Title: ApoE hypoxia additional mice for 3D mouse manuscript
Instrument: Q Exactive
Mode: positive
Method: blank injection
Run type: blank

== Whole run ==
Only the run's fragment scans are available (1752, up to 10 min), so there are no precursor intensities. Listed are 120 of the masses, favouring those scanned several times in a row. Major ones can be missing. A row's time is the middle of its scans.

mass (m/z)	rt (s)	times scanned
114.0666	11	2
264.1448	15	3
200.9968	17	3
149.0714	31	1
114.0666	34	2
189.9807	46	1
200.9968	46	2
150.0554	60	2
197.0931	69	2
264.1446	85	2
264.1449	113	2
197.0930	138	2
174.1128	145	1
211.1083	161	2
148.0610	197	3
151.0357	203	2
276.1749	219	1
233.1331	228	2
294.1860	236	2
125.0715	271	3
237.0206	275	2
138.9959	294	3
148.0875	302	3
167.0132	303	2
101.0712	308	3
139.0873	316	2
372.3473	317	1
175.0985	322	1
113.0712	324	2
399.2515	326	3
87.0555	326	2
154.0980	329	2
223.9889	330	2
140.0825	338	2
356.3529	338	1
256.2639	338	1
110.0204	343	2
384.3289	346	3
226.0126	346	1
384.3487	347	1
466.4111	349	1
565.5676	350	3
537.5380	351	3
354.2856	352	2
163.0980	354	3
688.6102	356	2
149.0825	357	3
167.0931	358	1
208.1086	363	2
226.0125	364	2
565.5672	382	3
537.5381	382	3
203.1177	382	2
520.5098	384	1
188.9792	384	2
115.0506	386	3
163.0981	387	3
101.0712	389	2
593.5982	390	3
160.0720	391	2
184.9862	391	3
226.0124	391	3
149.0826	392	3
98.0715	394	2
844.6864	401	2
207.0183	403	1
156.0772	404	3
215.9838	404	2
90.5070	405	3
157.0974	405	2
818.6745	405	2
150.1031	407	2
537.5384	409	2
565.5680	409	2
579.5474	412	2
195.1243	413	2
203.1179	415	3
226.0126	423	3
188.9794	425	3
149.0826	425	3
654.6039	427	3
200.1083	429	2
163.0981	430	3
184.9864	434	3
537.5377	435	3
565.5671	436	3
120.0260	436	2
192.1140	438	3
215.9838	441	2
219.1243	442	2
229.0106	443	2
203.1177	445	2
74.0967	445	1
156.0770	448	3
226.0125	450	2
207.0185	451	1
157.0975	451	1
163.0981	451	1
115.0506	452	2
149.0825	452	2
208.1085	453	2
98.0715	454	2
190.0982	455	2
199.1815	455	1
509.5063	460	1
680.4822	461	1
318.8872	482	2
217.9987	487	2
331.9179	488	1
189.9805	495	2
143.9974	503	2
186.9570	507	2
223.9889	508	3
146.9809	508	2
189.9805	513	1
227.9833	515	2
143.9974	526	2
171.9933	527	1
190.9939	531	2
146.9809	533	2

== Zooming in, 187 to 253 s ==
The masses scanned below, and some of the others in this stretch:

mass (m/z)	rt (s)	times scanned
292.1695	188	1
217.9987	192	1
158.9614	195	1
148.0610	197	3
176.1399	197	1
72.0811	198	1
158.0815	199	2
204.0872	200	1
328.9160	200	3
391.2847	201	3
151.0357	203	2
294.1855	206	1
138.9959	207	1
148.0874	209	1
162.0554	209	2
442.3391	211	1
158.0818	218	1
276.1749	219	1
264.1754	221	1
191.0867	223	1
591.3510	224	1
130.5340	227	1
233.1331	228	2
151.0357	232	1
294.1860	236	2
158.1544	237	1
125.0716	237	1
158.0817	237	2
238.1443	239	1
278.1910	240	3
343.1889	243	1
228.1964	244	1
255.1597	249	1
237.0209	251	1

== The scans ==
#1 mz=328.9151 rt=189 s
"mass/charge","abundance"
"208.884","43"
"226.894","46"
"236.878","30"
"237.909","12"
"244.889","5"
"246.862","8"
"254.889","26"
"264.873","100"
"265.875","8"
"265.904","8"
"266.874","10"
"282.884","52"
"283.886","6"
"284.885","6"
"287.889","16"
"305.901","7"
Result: Likely inorganic or metal-containing ion.

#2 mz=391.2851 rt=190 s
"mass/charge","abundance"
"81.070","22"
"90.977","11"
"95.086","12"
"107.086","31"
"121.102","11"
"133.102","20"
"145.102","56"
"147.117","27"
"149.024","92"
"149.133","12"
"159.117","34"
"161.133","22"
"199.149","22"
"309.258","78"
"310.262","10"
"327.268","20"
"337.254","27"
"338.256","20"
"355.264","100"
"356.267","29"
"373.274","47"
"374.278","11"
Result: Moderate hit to 12-Ketolithocholic acid, C(CC(=O)O)C(C)C1CCC2C3CCC4CC(O)CCC4(C)C3CC(=O)C12C; C24H38O4 as [M+H]+. The formula is firmer than the structure. Class: Lipids and lipid-like molecules > Steroids and steroid derivatives.

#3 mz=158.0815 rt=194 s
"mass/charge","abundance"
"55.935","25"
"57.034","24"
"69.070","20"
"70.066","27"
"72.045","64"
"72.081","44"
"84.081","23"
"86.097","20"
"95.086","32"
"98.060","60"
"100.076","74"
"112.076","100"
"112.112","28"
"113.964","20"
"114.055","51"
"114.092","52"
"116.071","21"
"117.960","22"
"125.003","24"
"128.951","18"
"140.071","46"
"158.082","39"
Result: Fragment formulas: 114.092 C6H12NO+, 114.055 C5H8NO2+, 112.076 C6H10NO+, 100.076 C5H10NO+, 98.060 C5H8NO+, 72.045 C3H6NO+. C7H12NO3+; most likely C7H11NO3 as [M+H]+. No structure assigned.
Structure candidates for C7H11NO3 [M+H]+, most likely first:
2-[[(E)-pent-2-enoyl]amino]acetic acid, CCC=CC(=O)NCC(=O)O (in silico), p=0.12
N,N-bis(2-oxopropyl)formamide, CC(=O)CN(C=O)CC(C)=O, p=0.07
other, p=0.81

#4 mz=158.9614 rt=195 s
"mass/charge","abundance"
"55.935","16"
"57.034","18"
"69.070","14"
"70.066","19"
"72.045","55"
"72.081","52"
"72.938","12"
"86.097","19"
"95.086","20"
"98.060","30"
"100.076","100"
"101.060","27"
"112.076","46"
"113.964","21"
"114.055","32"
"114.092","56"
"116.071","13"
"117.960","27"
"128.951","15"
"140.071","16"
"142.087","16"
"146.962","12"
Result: Neutral losses: CH2O to 128.951.

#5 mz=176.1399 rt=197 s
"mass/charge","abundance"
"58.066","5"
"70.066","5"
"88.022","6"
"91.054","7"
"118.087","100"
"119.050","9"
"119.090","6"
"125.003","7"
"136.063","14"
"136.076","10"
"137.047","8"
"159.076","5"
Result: Ranked ion formulas (unconfirmed): C7H18N3O2+, score 0.09. Low-mass fragments fit 118.087 C5H12NO2+, 58.066 C3H8N+.

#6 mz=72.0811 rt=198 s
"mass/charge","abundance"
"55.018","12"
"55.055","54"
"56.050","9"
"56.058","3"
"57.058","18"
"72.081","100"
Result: Assigned product ions: 56.050 C3H6N+, 55.055 C4H7+. C4H10N+; most likely C4H9N as [M+H]+. No structure assigned.

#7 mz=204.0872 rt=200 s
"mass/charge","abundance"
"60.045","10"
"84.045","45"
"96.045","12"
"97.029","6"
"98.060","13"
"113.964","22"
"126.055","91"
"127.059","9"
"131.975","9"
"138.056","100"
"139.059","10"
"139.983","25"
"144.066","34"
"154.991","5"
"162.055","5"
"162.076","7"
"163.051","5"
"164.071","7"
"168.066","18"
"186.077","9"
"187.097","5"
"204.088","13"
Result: Neutral losses: H4O2 (two waters) to 168.066. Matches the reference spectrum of N-acetylglucosamine. Formula C8H15NO6, ion [M+H-H2O]+, structure CC(=O)NC1C(O)OC(CO)C(O)C1O. Compound class: Organic oxygen compounds / Organooxygen compounds.

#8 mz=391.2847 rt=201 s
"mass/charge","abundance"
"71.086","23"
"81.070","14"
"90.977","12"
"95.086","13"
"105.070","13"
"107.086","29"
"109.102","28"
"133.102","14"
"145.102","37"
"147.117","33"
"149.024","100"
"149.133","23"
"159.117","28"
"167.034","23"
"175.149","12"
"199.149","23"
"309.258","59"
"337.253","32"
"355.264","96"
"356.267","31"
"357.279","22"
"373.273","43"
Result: Fragments: 373.273 C24H37O3+, 355.264 C24H35O2+, 309.258 C23H33+, 149.024 C8H5O3+. Ion formula C24H39O4+; adduct and structure open. Class: Steroids and steroid derivatives.

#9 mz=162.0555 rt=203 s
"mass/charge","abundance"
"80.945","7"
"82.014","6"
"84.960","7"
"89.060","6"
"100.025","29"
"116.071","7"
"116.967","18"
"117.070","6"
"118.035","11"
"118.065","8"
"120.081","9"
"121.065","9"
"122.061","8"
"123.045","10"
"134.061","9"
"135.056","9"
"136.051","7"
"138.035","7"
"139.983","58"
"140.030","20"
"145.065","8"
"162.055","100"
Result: Peaks explained: 134.061 C8H8NO+, 123.045 C7H7O2+, 118.065 C8H8N+. C9H8NO2+; most likely C9H7NO2 as [M+H]+. No structure assigned.

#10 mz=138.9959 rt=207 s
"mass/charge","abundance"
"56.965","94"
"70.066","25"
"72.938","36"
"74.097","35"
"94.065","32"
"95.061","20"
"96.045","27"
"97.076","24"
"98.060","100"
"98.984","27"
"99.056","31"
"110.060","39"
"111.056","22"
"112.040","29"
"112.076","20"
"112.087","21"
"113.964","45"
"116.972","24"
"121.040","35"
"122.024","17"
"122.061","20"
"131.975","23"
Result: Not annotated.

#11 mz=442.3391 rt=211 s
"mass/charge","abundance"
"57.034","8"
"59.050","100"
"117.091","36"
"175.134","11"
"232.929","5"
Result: Fragments: 117.091 C6H13O2+, 59.050 C3H7O+. Likely PPG (7), CC(O)COC(C)COC(C)COC(C)COC(C)COC(C)COC(C)CO (C21H44O8, [M+NH4]+). Class: Organooxygen compounds.
Structure candidates for C21H44O8 [M+NH4]+, most likely first:
PPG (7), CC(O)COC(C)COC(C)COC(C)COC(C)COC(C)COC(C)CO, p=0.85
CC(O)COCC(C)OCC(C)OCC(C)OCC(C)OCC(C)OCC(C)O, p=0.03
other, p=0.12

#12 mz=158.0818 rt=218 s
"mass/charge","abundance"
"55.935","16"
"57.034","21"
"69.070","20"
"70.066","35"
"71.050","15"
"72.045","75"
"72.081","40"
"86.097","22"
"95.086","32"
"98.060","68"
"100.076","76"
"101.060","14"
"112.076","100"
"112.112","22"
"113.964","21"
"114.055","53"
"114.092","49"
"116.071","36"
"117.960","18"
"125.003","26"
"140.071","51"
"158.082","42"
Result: Fragment formulas: 112.076 C6H10NO+, 100.076 C5H10NO+, 98.060 C5H8NO+, 72.045 C3H6NO+. C7H12NO3+; most likely C7H11NO3 as [M+H]+. No structure assigned.
Structure candidates for C7H11NO3 [M+H]+, most likely first:
2-[[(E)-pent-2-enoyl]amino]acetic acid, CCC=CC(=O)NCC(=O)O (in silico), p=0.12
N,N-bis(2-oxopropyl)formamide, CC(=O)CN(C=O)CC(C)=O, p=0.07
other, p=0.81

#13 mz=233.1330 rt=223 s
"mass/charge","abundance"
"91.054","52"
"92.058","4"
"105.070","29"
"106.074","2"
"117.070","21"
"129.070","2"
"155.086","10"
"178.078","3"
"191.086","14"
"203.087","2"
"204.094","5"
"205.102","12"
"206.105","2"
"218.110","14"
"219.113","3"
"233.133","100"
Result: Assigned ions: 105.070 C8H9+, 91.054 C7H7+. Ion formula C18H17+; adduct and structure open.

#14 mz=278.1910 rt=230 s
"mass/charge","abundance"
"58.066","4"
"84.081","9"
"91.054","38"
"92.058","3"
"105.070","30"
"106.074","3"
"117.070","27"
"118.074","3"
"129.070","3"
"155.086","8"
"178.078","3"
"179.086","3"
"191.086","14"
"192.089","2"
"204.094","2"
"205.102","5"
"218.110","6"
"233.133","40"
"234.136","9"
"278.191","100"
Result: Assigned ions: 233.133 C18H17+, 191.086 C15H11+, 117.070 C9H9+, 105.070 C8H9+, 91.054 C7H7+, 84.081 C5H10N+. Amitriptyline, C20H23N, [M+H]+, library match (level 2). SMILES CN(C)CCC=C1c2ccccc2CCc2ccccc21. Belongs to Dibenzocycloheptenes.

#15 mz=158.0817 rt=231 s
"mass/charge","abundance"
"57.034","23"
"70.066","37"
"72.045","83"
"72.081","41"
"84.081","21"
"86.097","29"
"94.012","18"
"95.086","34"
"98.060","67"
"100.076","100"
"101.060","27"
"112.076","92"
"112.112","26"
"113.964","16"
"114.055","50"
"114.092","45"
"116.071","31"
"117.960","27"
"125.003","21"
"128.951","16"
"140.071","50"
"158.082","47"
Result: Fragments: 140.071 C7H10NO2+, 114.055 C5H8NO2+, 112.076 C6H10NO+, 100.076 C5H10NO+, 98.060 C5H8NO+, 72.045 C3H6NO+. C7H12NO3+; most likely C7H11NO3 as [M+H]+. No structure assigned.
Structure candidates for C7H11NO3 [M+H]+, most likely first:
2-[[(E)-pent-2-enoyl]amino]acetic acid, CCC=CC(=O)NCC(=O)O (in silico), p=0.12
N,N-bis(2-oxopropyl)formamide, CC(=O)CN(C=O)CC(C)=O, p=0.07
other, p=0.81

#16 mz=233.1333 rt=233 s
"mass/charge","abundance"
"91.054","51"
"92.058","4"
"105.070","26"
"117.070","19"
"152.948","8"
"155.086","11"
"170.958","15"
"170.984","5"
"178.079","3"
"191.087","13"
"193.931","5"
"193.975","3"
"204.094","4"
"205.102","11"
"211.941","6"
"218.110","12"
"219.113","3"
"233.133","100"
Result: Peaks explained: 117.070 C9H9+, 105.070 C8H9+, 91.054 C7H7+. Ion formula C18H17+; adduct and structure open. Possibly formed in the source.

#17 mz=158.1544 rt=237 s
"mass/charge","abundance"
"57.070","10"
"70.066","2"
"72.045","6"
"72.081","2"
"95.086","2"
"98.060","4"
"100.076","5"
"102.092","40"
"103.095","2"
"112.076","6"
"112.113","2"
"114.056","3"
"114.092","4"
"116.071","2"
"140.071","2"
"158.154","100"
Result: Assigned ions: 102.092 C5H12NO+, 100.076 C5H10NO+, 72.045 C3H6NO+, 57.070 C4H9+. C9H20NO+; most likely C9H19NO as [M+H]+. No structure assigned.
Structure candidates for C9H19NO [M+H]+, most likely first:
N,N-dibutylformamide, CCCCN(C=O)CCCC, p=0.11
N-(2-methylpropyl)pentanamide, CCCCC(=O)NCC(C)C, p=0.04
other, p=0.85

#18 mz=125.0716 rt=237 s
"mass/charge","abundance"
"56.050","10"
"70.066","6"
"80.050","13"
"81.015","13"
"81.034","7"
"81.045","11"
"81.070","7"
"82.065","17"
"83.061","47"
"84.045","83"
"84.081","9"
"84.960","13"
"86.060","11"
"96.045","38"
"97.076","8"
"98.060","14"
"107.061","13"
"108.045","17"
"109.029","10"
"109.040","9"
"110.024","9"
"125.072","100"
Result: Fragments: 108.045 C6H6NO+, 98.060 C5H8NO+, 96.045 C5H6NO+, 84.045 C4H6NO+, 83.061 C4H7N2+, 82.065 C5H8N+. Ion formula C6H9N2O+; adduct and structure open.

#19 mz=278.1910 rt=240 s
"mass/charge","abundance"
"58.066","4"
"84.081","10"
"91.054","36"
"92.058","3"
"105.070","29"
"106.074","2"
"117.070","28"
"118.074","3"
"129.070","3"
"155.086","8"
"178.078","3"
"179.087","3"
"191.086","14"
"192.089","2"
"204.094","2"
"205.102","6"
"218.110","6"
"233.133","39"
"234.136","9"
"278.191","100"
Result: Fragment formulas: 233.133 C18H17+, 117.070 C9H9+, 105.070 C8H9+, 91.054 C7H7+. [M+H]+ of Amitriptyline (C20H23N); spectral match. CN(C)CCC=C1c2ccccc2CCc2ccccc21

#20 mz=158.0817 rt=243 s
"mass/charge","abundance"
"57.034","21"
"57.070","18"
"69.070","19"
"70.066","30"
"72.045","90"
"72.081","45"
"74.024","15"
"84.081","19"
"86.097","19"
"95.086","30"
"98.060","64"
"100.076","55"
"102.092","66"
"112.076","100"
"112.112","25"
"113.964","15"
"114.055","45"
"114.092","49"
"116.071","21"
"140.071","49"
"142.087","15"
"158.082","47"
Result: C7H12NO3+; most likely C7H11NO3 as [M+H]+. No structure assigned.
Structure candidates for C7H11NO3 [M+H]+, most likely first:
2-[[(E)-pent-2-enoyl]amino]acetic acid, CCC=CC(=O)NCC(=O)O (in silico), p=0.12
N,N-bis(2-oxopropyl)formamide, CC(=O)CN(C=O)CC(C)=O, p=0.07
other, p=0.81

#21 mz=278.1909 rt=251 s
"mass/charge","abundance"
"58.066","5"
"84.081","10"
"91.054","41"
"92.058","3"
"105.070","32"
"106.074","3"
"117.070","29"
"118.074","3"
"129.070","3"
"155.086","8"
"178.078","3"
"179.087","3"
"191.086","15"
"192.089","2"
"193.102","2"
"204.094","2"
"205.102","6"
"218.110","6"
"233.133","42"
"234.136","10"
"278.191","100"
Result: The precursor loses C2H7N (dimethylamine or ethylamine) to 233.133. Characteristic ions: 91.054 benzyl/tropylium. [M+H]+, C20H23N, C(C=C1c2ccccc2CCc2ccccc21)CN(C)C, Amitriptyline [level 2]

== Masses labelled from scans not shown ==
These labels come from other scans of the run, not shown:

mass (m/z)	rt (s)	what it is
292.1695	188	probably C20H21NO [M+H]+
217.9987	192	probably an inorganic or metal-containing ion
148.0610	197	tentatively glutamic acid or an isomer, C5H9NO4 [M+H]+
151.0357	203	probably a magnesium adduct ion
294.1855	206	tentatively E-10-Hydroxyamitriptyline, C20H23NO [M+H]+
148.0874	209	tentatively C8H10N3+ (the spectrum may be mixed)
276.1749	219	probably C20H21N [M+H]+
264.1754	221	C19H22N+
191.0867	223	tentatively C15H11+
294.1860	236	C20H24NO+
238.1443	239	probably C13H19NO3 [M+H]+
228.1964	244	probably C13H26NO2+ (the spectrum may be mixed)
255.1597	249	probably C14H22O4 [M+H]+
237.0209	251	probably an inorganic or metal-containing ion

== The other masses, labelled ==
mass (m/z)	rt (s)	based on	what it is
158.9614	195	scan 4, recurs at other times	no label (perhaps background, or a peak's tail)
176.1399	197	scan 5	no label
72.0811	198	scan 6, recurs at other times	probably C4H9N [M+H]+ (perhaps background, or a peak's tail)
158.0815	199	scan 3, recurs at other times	probably C7H11NO3 [M+H]+ (perhaps background, or a peak's tail)
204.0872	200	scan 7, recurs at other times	putatively N-acetylglucosamine, C8H15NO6 [M+H-H2O]+ (perhaps background, or a peak's tail)
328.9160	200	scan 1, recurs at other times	probably an inorganic or metal-containing ion (perhaps background, or a peak's tail)
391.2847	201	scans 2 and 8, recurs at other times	tentatively 12-Ketolithocholic acid or an isomer, C24H38O4 [M+H]+ (perhaps background, or a peak's tail)
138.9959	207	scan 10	no label
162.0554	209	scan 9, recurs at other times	probably C9H7NO2 [M+H]+ (perhaps background, or a peak's tail)
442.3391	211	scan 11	likely PPG (7), C21H44O8 [M+NH4]+, usually a lab contaminant
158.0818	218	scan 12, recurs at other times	probably C7H11NO3 [M+H]+ (perhaps background, or a peak's tail)
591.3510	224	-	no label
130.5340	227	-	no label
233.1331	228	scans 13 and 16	C18H17+
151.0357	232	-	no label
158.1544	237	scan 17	probably C9H19NO [M+H]+
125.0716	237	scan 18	C6H9N2O+
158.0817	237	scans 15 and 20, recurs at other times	probably C7H11NO3 [M+H]+ (perhaps background, or a peak's tail)
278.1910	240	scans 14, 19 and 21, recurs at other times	putatively Amitriptyline, C20H23N [M+H]+ (perhaps background, or a peak's tail)
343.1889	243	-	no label